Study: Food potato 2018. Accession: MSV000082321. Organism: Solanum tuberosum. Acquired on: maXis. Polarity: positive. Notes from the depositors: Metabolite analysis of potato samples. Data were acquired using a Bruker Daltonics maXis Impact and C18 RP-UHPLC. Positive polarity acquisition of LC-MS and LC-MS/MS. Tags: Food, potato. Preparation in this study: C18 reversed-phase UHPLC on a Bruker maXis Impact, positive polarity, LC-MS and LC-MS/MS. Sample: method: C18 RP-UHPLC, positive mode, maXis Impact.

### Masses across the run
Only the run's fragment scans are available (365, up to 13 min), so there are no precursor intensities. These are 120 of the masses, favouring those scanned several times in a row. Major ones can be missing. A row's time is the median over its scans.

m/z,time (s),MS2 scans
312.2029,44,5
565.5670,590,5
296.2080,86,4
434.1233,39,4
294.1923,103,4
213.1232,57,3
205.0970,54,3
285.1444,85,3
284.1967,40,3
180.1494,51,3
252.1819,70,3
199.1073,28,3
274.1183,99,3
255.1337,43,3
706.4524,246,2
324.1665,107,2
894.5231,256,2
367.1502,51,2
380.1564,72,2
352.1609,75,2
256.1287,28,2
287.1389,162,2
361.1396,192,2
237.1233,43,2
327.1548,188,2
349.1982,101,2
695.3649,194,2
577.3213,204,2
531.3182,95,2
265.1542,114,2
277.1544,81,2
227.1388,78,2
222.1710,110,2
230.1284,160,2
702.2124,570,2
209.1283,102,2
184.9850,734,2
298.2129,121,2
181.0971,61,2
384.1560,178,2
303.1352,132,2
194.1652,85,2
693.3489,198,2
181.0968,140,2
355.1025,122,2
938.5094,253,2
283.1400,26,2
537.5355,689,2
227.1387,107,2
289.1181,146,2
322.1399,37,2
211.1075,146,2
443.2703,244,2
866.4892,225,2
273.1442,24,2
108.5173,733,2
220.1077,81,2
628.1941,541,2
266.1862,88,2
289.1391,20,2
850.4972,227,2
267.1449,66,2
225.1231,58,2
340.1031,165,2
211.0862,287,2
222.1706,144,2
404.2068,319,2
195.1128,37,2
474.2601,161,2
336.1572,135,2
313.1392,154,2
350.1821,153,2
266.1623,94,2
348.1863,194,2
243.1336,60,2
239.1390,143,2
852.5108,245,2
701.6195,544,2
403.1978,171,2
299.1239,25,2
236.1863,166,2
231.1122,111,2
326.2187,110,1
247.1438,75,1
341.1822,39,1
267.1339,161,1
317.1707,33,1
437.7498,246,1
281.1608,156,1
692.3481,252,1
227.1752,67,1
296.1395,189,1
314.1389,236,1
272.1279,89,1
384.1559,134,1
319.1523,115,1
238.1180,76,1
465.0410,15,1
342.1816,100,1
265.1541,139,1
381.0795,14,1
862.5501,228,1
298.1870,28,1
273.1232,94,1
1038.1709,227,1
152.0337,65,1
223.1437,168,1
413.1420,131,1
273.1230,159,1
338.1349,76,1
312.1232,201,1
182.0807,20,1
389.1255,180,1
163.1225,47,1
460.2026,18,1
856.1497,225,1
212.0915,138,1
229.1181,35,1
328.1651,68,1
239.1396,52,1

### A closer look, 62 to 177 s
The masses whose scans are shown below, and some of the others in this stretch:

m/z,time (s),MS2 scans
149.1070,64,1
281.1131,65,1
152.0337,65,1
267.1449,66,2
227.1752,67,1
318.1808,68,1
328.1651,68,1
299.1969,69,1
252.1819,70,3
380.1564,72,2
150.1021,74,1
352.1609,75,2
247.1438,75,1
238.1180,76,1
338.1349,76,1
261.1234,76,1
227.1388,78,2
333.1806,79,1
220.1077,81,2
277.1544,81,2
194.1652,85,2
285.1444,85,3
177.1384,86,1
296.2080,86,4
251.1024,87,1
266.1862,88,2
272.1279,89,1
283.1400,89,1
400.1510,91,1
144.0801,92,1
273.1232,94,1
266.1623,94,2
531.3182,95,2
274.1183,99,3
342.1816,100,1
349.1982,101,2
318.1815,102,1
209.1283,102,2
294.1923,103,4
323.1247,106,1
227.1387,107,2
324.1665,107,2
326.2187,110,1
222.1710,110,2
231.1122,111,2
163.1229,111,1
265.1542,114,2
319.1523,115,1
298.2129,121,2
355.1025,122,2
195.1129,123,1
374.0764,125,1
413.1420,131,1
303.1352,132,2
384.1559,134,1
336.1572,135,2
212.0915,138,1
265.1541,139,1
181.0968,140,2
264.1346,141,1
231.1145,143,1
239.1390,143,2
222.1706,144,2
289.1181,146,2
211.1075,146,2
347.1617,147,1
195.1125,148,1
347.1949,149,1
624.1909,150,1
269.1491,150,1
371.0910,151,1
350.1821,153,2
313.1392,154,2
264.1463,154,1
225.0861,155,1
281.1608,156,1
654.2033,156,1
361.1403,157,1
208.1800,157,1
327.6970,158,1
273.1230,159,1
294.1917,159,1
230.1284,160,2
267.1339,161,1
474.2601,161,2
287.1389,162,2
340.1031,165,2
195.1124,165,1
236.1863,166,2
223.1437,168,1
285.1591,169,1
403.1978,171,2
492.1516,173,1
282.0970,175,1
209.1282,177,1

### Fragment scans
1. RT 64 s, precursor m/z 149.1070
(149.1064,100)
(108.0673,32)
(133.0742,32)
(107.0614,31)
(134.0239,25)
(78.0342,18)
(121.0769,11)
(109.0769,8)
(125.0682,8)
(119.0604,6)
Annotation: Tentative composition C9H13N2+. May be an in-source fragment.

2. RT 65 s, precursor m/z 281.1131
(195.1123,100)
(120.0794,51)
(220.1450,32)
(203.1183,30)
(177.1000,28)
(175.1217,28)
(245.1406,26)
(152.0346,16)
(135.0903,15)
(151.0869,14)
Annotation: C13H17N2O5+; most likely C13H16N2O5 as [M+H]+. No structure assigned. Confidence 0.80.
Peak assignments:
  120.0794 C8H10N+
  135.0903 C8H11N2+
  151.0869 C8H11N2O+
  152.0346 C7H6NO3+
  175.1217 C11H15N2+
  195.1123 C10H15N2O2+ loss of C3H2O3
Ranked candidates for C13H16N2O5 [M+H]+:
  H-phe-asp-oh, NC(Cc1ccccc1)C(=O)NC(CC(=O)O)C(=O)O: 14%
  Asp-Phe, NC(CC(=O)O)C(=O)NC(Cc1ccccc1)C(=O)O: 7%
  none of these: 79%

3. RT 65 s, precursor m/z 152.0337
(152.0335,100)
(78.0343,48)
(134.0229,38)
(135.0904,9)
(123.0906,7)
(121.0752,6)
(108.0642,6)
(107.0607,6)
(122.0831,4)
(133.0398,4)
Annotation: Tentative composition C7H6NO3+. Confidence 0.65.
Peak assignments:
  78.0343 C5H4N+ loss of C2H2O3
  134.0229 C7H4NO2+ loss of H2O
  152.0335 precursor
Ranked candidates for C7H5NO3 [M+H]+:
  2-oxoazepine-3-carboxylic acid, O=C(O)c1ccccnc1=O: 18%
  2-Nitrosobenzoic acid, O=Nc1ccccc1C(=O)O: 4%
  none of these: 78%

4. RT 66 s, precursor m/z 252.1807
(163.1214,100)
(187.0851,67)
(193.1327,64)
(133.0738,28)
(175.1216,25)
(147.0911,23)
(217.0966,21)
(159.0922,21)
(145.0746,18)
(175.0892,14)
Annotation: C12H22N5O+; most likely C12H21N5O as [M+H]+. No structure assigned. This scan alone may not settle the call. Confidence 0.85.
Peak assignments:
  145.0746 C9H9N2+
  147.0911 C9H11N2+
  163.1214 C10H15N2+ loss of C2H7N3O
  175.1216 C11H15N2+ loss of CH7N3O
  193.1327 C11H17N2O+ loss of CH5N3

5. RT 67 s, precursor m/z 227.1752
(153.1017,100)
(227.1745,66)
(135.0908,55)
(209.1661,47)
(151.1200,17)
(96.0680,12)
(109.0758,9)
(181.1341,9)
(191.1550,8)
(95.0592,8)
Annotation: Tentative composition C12H23N2O2+. This spectrum alone may not be enough to confirm it.

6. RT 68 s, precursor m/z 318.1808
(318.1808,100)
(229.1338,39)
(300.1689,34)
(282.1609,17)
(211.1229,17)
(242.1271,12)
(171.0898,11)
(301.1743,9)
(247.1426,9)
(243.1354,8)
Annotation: C17H24N3O3+; most likely C17H23N3O3 as [M+H]+. No structure assigned. Confidence 0.85.
Peak assignments:
  211.1229 C14H15N2+
  229.1338 C14H17N2O+ loss of C3H7NO2
  242.1271 C14H16N3O+ loss of C3H8O2
  243.1354 C14H17N3O+•
  247.1426 C14H19N2O2+ loss of C3H5NO
  300.1689 C17H22N3O2+ loss of H2O

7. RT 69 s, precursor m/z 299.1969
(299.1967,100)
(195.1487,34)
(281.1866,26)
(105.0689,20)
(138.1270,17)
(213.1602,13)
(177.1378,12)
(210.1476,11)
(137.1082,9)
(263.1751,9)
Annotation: Tentative composition C15H27N2O4+. Confidence 0.78.
Peak assignments:
  105.0689 C8H9+
  138.1270 C9H16N+
  177.1378 C11H17N2+
  195.1487 C11H19N2O+
  210.1476 C12H20NO2+ loss of C3H7NO2
  263.1751 C15H23N2O2+ loss of 2 H2O
  299.1967 precursor

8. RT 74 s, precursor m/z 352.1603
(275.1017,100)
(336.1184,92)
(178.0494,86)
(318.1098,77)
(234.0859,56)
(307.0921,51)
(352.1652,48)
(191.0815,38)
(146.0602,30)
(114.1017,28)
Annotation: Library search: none. Formula: undetermined. By mass alone: 114.1017 C5H12N3+.

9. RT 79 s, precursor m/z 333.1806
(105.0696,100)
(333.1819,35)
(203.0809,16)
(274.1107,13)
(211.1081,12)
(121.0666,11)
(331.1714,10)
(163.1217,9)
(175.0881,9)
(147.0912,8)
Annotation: Tentative composition C18H25N2O4+. Confidence 0.70.
Peak assignments:
  105.0696 C8H9+
  147.0912 C9H11N2+
  163.1217 C10H15N2+
  203.0809 C11H11N2O2+
  211.1081 C10H15N2O3+
  333.1819 precursor

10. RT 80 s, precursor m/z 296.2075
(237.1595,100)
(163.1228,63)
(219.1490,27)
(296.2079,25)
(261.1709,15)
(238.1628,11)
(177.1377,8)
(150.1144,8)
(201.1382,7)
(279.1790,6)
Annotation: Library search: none. Formula: undetermined.

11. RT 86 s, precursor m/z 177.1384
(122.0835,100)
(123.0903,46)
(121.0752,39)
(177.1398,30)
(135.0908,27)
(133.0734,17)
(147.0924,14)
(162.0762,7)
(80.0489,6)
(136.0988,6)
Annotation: C11H17N2+; most likely C11H16N2 as [M+H]+. No structure assigned. Confidence 0.83.
Peak assignments:
  80.0489 C5H6N+ loss of C6H11N
  121.0752 C7H9N2+ loss of C4H8
  122.0835 C7H10N2+•
  123.0903 C7H11N2+ loss of C4H6
  135.0908 C8H11N2+ loss of C3H6
  177.1398 precursor

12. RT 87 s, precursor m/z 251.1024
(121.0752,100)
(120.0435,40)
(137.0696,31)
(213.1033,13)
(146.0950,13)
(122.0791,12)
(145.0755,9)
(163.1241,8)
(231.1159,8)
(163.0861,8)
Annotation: C12H15N2O4+; most likely C12H14N2O4 as [M+H]+. No structure assigned. Confidence 0.82.
Peak assignments:
  120.0435 C7H6NO+
  121.0752 C7H9N2+
  137.0696 C7H9N2O+
  145.0755 C9H9N2+
  146.0950 C10H12N+
  163.0861 C9H11N2O+ loss of C3H4O3

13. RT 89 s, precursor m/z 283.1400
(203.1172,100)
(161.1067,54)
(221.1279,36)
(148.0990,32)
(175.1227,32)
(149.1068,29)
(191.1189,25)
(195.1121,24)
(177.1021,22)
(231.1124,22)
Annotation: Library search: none. Formula candidates: C12H19N4O4+, score 0.20. By mass alone: 161.1067 C10H13N2+, 149.1068 C9H13N2+.

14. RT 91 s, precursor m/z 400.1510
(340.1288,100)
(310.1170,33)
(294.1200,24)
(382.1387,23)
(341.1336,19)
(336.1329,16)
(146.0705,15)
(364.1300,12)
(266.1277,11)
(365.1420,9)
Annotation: C20H22N3O6+; most likely C20H21N3O6 as [M+H]+. No structure assigned. Confidence 0.86.
Peak assignments:
  146.0705 C8H8N3+
  266.1277 C16H16N3O+
  294.1200 C14H18N2O5+•
  310.1170 C17H16N3O3+ loss of C3H6O3
  336.1329 C19H18N3O3+ loss of CH2O2 + H2O
  340.1288 C18H18N3O4+ loss of C2H4O2
  382.1387 C20H20N3O5+ loss of H2O

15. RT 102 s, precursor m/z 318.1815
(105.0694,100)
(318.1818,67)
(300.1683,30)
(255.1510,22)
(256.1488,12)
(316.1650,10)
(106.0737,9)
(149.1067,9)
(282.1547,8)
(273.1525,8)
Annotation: C17H24N3O3+; most likely C17H23N3O3 as [M+H]+. No structure assigned. Confidence 0.76.
Peak assignments:
  105.0694 C8H9+
  149.1067 C9H13N2+
  300.1683 C17H22N3O2+ loss of H2O
  318.1818 precursor

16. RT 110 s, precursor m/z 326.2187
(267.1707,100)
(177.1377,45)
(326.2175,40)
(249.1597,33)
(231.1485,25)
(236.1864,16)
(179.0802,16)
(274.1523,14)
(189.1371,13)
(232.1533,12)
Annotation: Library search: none. Formula: undetermined.

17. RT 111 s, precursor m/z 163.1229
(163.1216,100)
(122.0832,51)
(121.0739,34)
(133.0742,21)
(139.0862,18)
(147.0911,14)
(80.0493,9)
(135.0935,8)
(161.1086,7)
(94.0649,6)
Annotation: Composition C10H15N2+; not identified further. May be an in-source fragment.

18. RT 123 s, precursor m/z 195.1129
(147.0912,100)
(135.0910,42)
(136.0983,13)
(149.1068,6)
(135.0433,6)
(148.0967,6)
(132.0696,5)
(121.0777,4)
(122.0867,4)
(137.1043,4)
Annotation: C10H15N2O2+; most likely C10H14N2O2 as [M+H]+. No structure assigned. Confidence 0.71.
Peak assignments:
  135.0433 C8H7O2+ loss of C2H8N2
  135.0910 C8H11N2+ loss of C2H4O2
  136.0983 C8H12N2+•
  147.0912 C9H11N2+ loss of CH4O2
  149.1068 C9H13N2+ loss of CH2O2

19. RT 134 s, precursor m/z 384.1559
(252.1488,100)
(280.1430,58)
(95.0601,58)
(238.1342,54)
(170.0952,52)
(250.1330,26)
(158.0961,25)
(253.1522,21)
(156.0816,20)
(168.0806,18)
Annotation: Probably not a sample metabolite as such: calcium adduct ion, CaC16H28N2O6+. Confidence 0.57.

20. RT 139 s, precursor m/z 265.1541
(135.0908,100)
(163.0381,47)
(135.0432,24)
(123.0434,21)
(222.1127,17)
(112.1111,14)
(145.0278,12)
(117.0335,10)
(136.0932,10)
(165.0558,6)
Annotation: C14H21N2O3+; most likely C14H20N2O3 as [M+H]+. No structure assigned. Confidence 0.82.
Peak assignments:
  112.1111 C7H14N+
  117.0335 C8H5O+
  123.0434 C7H7O2+
  135.0432 C8H7O2+
  135.0908 C8H11N2+
  145.0278 C9H5O2+
  163.0381 C9H7O3+
  222.1127 C12H16NO3+ loss of C2H5N
Ranked candidates for C14H20N2O3 [M+H]+:
  N-(5-aminopentyl)-3-(3,4-dihydroxyphenyl)prop-2-enamide, NCCCCCNC(=O)C=Cc1ccc(O)c(O)c1 (in silico): 9%
  COc1ccc(C=CC(=O)NCCCCN)cc1O: 3%
  none of these: 88%

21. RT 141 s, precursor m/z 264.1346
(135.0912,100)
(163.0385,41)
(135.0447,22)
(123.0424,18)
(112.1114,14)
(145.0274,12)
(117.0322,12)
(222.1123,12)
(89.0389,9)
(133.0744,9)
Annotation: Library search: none. Formula candidates: C13H18N3O3+, score 0.60. The first would be C13H17N3O3 as [M+H]+. Assuming C13H18N3O3+: assigned product ions: 222.1123 C12H16NO3+, 163.0385 C9H7O3+, 145.0274 C9H5O2+, 135.0912 C8H11N2+, 117.0322 C8H5O+, 112.1114 C7H14N+, 89.0389 C7H5+. Mass differences fit C5H7NO3 to 135.0912.

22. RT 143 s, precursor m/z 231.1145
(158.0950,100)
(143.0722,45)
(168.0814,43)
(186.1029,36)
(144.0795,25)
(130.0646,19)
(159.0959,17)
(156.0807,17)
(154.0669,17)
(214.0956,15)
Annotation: [M+H]+ of C13H14N2O2, probably Tetrahydroharman-3-carboxylic acid, CC1NC(C(=O)O)Cc2c1[nH]c1ccccc21. Confidence 0.84. Likely class: Harmala alkaloids.
Peak assignments:
  130.0646 C9H8N+ indolylmethyl (quinolinium)
  143.0722 C10H9N+•
  144.0795 C10H10N+ loss of C3H5NO2
  156.0807 C11H10N+ loss of C2H5NO2
  158.0950 C11H12N+ loss of C2H3NO2
Ranked candidates for C13H14N2O2 [M+H]+:
  Tetrahydroharman-3-carboxylic acid, CC1NC(C(=O)O)Cc2c1[nH]c1ccccc21: 84%
  none of these: 16%

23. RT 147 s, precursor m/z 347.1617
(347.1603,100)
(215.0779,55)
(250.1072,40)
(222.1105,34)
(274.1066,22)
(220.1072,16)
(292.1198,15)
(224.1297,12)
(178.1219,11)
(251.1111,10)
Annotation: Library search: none. Formula candidates: C18H23N2O5+, score 0.36.

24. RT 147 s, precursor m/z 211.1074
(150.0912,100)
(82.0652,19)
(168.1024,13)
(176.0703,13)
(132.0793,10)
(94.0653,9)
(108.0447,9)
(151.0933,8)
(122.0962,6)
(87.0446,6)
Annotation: C10H15N2O3+; most likely C10H14N2O3 as [M+H]+. No structure assigned. Confidence 1.00.
Peak assignments:
  82.0652 C5H8N+
  87.0446 C4H7O2+
  94.0653 C6H8N+
  108.0447 C6H6NO+
  122.0962 C8H12N+ loss of C2H3NO3
  132.0793 C9H10N+ loss of CH5NO3
  150.0912 C9H12NO+ loss of CH3NO2
  176.0703 C10H10NO2+ loss of H2O + NH3

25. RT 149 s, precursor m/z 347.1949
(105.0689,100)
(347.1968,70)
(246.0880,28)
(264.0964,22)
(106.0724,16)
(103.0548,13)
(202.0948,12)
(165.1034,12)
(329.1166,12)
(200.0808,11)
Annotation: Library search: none. Formula: undetermined. By mass alone: 105.0689 C8H9+.

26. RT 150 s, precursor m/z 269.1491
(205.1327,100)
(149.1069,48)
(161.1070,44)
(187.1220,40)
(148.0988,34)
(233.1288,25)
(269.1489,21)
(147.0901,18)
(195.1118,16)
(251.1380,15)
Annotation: C13H21N2O4+; most likely C13H20N2O4 as [M+H]+. No structure assigned. Confidence 0.98.
Peak assignments:
  148.0988 C9H12N2+•
  149.1069 C9H13N2+
  161.1070 C10H13N2+
  187.1220 C12H15N2+
  195.1118 C10H15N2O2+ loss of C3H6O2
  205.1327 C12H17N2O+ loss of CH2O2 + H2O
  233.1288 C13H17N2O2+ loss of 2 H2O
  251.1380 C13H19N2O3+ loss of H2O
  269.1489 precursor

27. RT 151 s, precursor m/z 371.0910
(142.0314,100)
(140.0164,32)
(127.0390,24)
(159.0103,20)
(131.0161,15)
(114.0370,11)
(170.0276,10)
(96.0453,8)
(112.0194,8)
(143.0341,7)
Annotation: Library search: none. Formula: undetermined. By mass alone: 127.0390 C6H7O3+.

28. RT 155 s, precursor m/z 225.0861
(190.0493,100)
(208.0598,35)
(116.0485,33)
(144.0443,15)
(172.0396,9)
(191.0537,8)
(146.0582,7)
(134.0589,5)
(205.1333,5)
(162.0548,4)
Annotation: Composition C10H13N2O4+; not identified further. Confidence 1.00.
Peak assignments:
  116.0485 C8H6N+
  134.0589 C8H8NO+ loss of C2H5NO3
  144.0443 C9H6NO+
  162.0548 C9H8NO2+ loss of CH5NO2
  172.0396 C10H6NO2+ loss of 2 H2O + NH3
  190.0493 C10H8NO3+ loss of H2O + NH3
  208.0598 C10H10NO4+ loss of NH3

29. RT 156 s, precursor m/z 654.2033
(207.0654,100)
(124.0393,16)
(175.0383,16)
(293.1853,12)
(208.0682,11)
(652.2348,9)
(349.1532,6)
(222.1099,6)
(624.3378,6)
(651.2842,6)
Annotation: Tentative composition C29H36NO16+. Confidence 0.80.
Peak assignments:
  124.0393 C6H6NO2+
  175.0383 C10H7O3+
  207.0654 C11H11O4+

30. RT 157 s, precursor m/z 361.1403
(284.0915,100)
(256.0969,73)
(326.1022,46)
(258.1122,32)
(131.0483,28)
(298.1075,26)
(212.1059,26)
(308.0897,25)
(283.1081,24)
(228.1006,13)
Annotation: C18H21N2O6+; most likely C18H20N2O6 as [M+H]+. No structure assigned. Confidence 0.84.
Peak assignments:
  131.0483 C9H7O+
  212.1059 C14H14NO+
  228.1006 C14H14NO2+
  256.0969 C15H14NO3+
  258.1122 C15H16NO3+
  283.1081 C16H15N2O3+ loss of C2H6O3
  284.0915 C16H14NO4+ loss of C2H7NO2
  298.1075 C17H16NO4+ loss of CH5NO2
  308.0897 C18H14NO4+ loss of 2 H2O + NH3
  326.1022 C18H16NO5+ loss of H2O + NH3

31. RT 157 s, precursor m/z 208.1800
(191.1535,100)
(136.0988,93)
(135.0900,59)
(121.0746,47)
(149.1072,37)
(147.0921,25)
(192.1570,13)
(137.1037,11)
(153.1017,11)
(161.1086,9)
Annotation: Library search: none. Formula: undetermined. Mass differences fit NH3 to 191.1535, C3H9N to 149.1072. By mass alone: 149.1072 C9H13N2+.

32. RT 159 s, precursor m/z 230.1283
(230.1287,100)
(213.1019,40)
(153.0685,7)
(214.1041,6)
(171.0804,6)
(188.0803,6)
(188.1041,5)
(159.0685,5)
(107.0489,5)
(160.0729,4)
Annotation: C13H16N3O+; most likely C13H15N3O as [M+H]+. No structure assigned. Confidence 0.95.
Peak assignments:
  107.0489 C7H7O+
  153.0685 C12H9+ loss of CH7N3O
  171.0804 C12H11O+ loss of CH5N3
  188.0803 C10H10N3O+ loss of C3H6
  213.1019 C13H13N2O+ loss of NH3
  230.1287 precursor

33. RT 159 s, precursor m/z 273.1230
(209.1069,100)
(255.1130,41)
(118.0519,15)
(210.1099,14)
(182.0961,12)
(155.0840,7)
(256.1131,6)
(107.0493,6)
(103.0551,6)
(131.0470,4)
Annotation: C15H17N2O3+; most likely C15H16N2O3 as [M+H]+. No structure assigned. Confidence 0.99. Likely class: Carboxylic acids and derivatives.
Peak assignments:
  107.0493 C7H7O+
  118.0519 C7H6N2+•
  155.0840 C12H11+
  182.0961 C13H12N+ loss of C2H5NO3
  209.1069 C14H13N2+ loss of CH2O2 + H2O
  255.1130 C15H15N2O2+ loss of H2O

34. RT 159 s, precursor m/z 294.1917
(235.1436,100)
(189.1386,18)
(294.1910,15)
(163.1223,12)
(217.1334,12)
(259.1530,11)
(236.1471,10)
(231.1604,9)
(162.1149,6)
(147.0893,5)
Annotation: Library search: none. Formula candidates: C14H24N5O2+, score 0.09. Mass differences fit H2O + NH3 to 259.1530. By mass alone: 163.1223 C10H15N2+.

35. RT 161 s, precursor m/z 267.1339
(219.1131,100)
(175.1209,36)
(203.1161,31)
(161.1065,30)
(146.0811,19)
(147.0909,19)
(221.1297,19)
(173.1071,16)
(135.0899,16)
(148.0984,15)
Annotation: C13H19N2O4+; most likely C13H18N2O4 as [M+H]+. No structure assigned. Confidence 0.81. Likely class: Diazines.
Peak assignments:
  146.0811 C6H12NO3+
  147.0909 C9H11N2+
  148.0984 C9H12N2+•
  161.1065 C10H13N2+
  173.1071 C11H13N2+ loss of C2H6O4
  203.1161 C12H15N2O+ loss of CH2O2 + H2O
  219.1131 C12H15N2O2+ loss of CH4O2

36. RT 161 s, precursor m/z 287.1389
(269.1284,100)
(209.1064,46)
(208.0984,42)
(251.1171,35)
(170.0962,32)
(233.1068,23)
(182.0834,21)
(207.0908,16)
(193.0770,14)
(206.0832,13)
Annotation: C16H19N2O3+; most likely C16H18N2O3 as [M+H]+. No structure assigned. Confidence 0.98. Likely class: Harmala alkaloids.
Peak assignments:
  170.0962 C12H12N+
  182.0834 C12H10N2+•
  206.0832 C14H10N2+•
  207.0908 C14H11N2+
  208.0984 C14H12N2+•
  209.1064 C14H13N2+ loss of C2H6O3
  233.1068 C16H13N2+ loss of 3 H2O
  251.1171 C16H15N2O+ loss of 2 H2O
  269.1284 C16H17N2O2+ loss of H2O
Ranked candidates for C16H18N2O3 [M+H]+:
  5-(9H-pyrido[3,4-b]indol-1-yl)pentane-1,2,5-triol, OCC(O)CCC(O)c1nccc2c1[nH]c1ccccc12 (in silico): 7%
  CC(C(O)CO)C(O)c1nccc2c1[nH]c1ccccc12 (in silico): 5%
  OCC(O)C(O)CCc1nccc2c1[nH]c1ccccc12 (in silico): 3%
  none of these: 85%

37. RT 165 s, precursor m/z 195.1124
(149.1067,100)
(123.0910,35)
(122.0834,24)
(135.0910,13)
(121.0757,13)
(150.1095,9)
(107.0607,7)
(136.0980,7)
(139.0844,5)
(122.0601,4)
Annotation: C10H15N2O2+; most likely C10H14N2O2 as [M+H]+. No structure assigned. Confidence 0.96. Likely class: Diazines.
Peak assignments:
  107.0607 C6H7N2+ loss of C4H8O2
  121.0757 C7H9N2+ loss of C3H6O2
  122.0834 C7H10N2+•
  123.0910 C7H11N2+ loss of C3H4O2
  135.0910 C8H11N2+ loss of C2H4O2
  149.1067 C9H13N2+ loss of CH2O2
Ranked candidates for C10H14N2O2 [M+H]+:
  4-(5,6-dimethylpyrazin-2-yl)butanoic acid, Cc1ncc(CCCC(=O)O)nc1C: 10%
  Cc1cnc(C)c(CCCC(=O)O)n1 (in silico): 7%
  Cc1cnc(CCCC(=O)O)c(C)n1 (in silico): 4%
  none of these: 79%

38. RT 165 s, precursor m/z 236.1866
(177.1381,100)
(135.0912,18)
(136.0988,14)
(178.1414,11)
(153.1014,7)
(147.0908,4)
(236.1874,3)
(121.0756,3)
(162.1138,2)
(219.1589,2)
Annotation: C12H22N5+; most likely C12H21N5 as [M+H]+. No structure assigned. Confidence 0.98.
Peak assignments:
  135.0912 C8H11N2+
  136.0988 C8H12N2+•
  177.1381 C11H17N2+ loss of CH5N3
  236.1874 precursor

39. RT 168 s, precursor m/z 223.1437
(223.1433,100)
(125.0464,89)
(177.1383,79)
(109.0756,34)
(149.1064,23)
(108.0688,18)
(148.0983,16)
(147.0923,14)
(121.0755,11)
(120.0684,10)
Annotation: Composition C12H19N2O2+; not identified further. Confidence 1.00. Likely class: Carboxylic acids and derivatives.
Peak assignments:
  108.0688 C6H8N2+•
  109.0756 C6H9N2+
  120.0684 C7H8N2+•
  121.0755 C7H9N2+
  125.0464 C6H7NO2+•
  148.0983 C9H12N2+•
  149.1064 C9H13N2+ loss of C3H6O2
  177.1383 C11H17N2+ loss of CH2O2
  223.1433 precursor

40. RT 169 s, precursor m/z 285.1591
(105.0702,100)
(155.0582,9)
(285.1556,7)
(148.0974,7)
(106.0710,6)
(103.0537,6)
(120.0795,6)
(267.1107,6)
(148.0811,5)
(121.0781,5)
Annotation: C17H21N2O2+; most likely C17H20N2O2 as [M+H]+. No structure assigned. Confidence 0.91.
Peak assignments:
  103.0537 C8H7+
  105.0702 C8H9+
  120.0795 C8H10N+
  285.1556 precursor

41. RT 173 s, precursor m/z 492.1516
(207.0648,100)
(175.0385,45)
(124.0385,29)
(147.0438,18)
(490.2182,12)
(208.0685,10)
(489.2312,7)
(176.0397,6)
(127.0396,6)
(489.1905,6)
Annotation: C23H26NO11+; most likely C23H25NO11 as [M+H]+. No structure assigned. This scan alone may not settle the call. Confidence 0.88.
Peak assignments:
  124.0385 C6H6NO2+
  147.0438 C9H7O2+
  175.0385 C10H7O3+
  207.0648 C11H11O4+
Ranked candidates for C23H25NO11 [M+H]+:
  COc1cc(C=CC(=O)OCC2OC(OC(=O)c3cccnc3)C(O)C(O)C2O)cc(OC)c1O (in silico): 17%
  none of these: 83%

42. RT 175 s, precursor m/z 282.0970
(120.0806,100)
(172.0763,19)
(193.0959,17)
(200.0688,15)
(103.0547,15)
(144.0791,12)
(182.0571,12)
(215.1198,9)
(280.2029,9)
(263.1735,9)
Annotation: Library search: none. Formula: undetermined. By mass alone: 120.0806 C8H10N+, 103.0547 C8H7+. Commonly read as 120.0806 (phenylalanine immonium), though other structures fit.

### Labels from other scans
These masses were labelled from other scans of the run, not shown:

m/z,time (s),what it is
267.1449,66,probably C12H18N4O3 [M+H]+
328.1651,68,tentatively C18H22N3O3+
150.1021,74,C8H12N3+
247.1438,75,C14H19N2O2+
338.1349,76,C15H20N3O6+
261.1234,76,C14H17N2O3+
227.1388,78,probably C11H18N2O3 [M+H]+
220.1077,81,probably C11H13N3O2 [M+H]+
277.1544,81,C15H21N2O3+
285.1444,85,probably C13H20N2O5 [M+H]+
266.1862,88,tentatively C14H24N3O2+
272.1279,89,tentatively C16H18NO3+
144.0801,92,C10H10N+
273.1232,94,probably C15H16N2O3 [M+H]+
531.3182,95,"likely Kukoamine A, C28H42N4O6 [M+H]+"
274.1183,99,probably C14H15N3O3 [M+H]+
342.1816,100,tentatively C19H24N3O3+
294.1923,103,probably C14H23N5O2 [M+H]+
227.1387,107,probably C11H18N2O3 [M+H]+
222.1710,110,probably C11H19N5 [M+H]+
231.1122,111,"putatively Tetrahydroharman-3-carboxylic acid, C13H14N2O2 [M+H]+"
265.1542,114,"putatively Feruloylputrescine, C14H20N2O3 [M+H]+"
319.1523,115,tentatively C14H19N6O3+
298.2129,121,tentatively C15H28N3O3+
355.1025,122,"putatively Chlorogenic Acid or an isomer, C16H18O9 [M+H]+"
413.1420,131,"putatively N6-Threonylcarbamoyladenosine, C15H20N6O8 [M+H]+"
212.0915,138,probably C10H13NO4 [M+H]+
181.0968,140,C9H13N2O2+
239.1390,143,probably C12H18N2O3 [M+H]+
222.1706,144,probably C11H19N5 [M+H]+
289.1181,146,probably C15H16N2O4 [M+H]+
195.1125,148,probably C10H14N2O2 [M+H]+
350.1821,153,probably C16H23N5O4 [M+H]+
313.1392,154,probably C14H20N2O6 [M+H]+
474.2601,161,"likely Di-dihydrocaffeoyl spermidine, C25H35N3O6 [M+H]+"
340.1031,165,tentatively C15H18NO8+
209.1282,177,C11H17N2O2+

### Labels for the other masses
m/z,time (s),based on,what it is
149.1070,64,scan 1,tentatively C9H13N2+
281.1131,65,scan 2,probably C13H16N2O5 [M+H]+
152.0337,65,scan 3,tentatively C7H6NO3+
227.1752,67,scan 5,tentatively C12H23N2O2+
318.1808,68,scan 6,probably C17H23N3O3 [M+H]+
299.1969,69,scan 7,tentatively C15H27N2O4+
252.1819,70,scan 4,probably C12H21N5O [M+H]+
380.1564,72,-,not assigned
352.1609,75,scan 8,not assigned
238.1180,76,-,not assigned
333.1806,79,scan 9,tentatively C18H25N2O4+
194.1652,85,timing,probably [M+NH4]+ of the molecule that gives 177.1384 (C11H16N2)
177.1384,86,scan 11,probably C11H16N2 [M+H]+
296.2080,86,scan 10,not assigned
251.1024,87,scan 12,probably C12H14N2O4 [M+H]+
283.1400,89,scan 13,not assigned
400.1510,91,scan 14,probably C20H21N3O6 [M+H]+
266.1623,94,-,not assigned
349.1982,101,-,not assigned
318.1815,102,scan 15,probably C17H23N3O3 [M+H]+
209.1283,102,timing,probably [M+H-H2O]+ of the molecule that gives 227.1387 (C11H18N2O3)
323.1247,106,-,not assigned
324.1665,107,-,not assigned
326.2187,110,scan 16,not assigned
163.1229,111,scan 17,probably C10H15N2+
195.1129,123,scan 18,probably C10H14N2O2 [M+H]+
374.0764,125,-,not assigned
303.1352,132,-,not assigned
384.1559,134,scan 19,probably a calcium adduct ion
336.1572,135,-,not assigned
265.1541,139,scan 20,probably C14H20N2O3 [M+H]+
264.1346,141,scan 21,not assigned
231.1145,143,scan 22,"likely Tetrahydroharman-3-carboxylic acid, C13H14N2O2 [M+H]+"
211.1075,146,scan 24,probably C10H14N2O3 [M+H]+
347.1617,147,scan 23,not assigned
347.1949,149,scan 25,not assigned
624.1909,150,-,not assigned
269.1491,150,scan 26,probably C13H20N2O4 [M+H]+
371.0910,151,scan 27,not assigned
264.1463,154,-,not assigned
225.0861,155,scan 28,C10H13N2O4+
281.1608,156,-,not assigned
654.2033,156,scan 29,tentatively C29H36NO16+
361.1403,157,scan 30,probably C18H20N2O6 [M+H]+
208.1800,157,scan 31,not assigned
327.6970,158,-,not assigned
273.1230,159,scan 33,probably C15H16N2O3 [M+H]+
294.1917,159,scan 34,not assigned
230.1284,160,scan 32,probably C13H15N3O [M+H]+
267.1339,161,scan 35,probably C13H18N2O4 [M+H]+
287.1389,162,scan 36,probably C16H18N2O3 [M+H]+
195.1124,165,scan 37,probably C10H14N2O2 [M+H]+
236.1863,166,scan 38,probably C12H21N5 [M+H]+
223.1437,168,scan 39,C12H19N2O2+
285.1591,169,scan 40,probably C17H20N2O2 [M+H]+
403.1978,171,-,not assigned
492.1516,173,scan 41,probably C23H25NO11 [M+H]+
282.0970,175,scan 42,not assigned

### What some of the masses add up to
- At 86 s, 2 masses probably come from one molecule, C11H16N2: 177.1384 [M+H]+ and 194.1652 [M+NH4]+.
- At 107 s, 2 masses probably come from one molecule, C11H18N2O3: 227.1387 [M+H]+ and 209.1283 [M+H-H2O]+.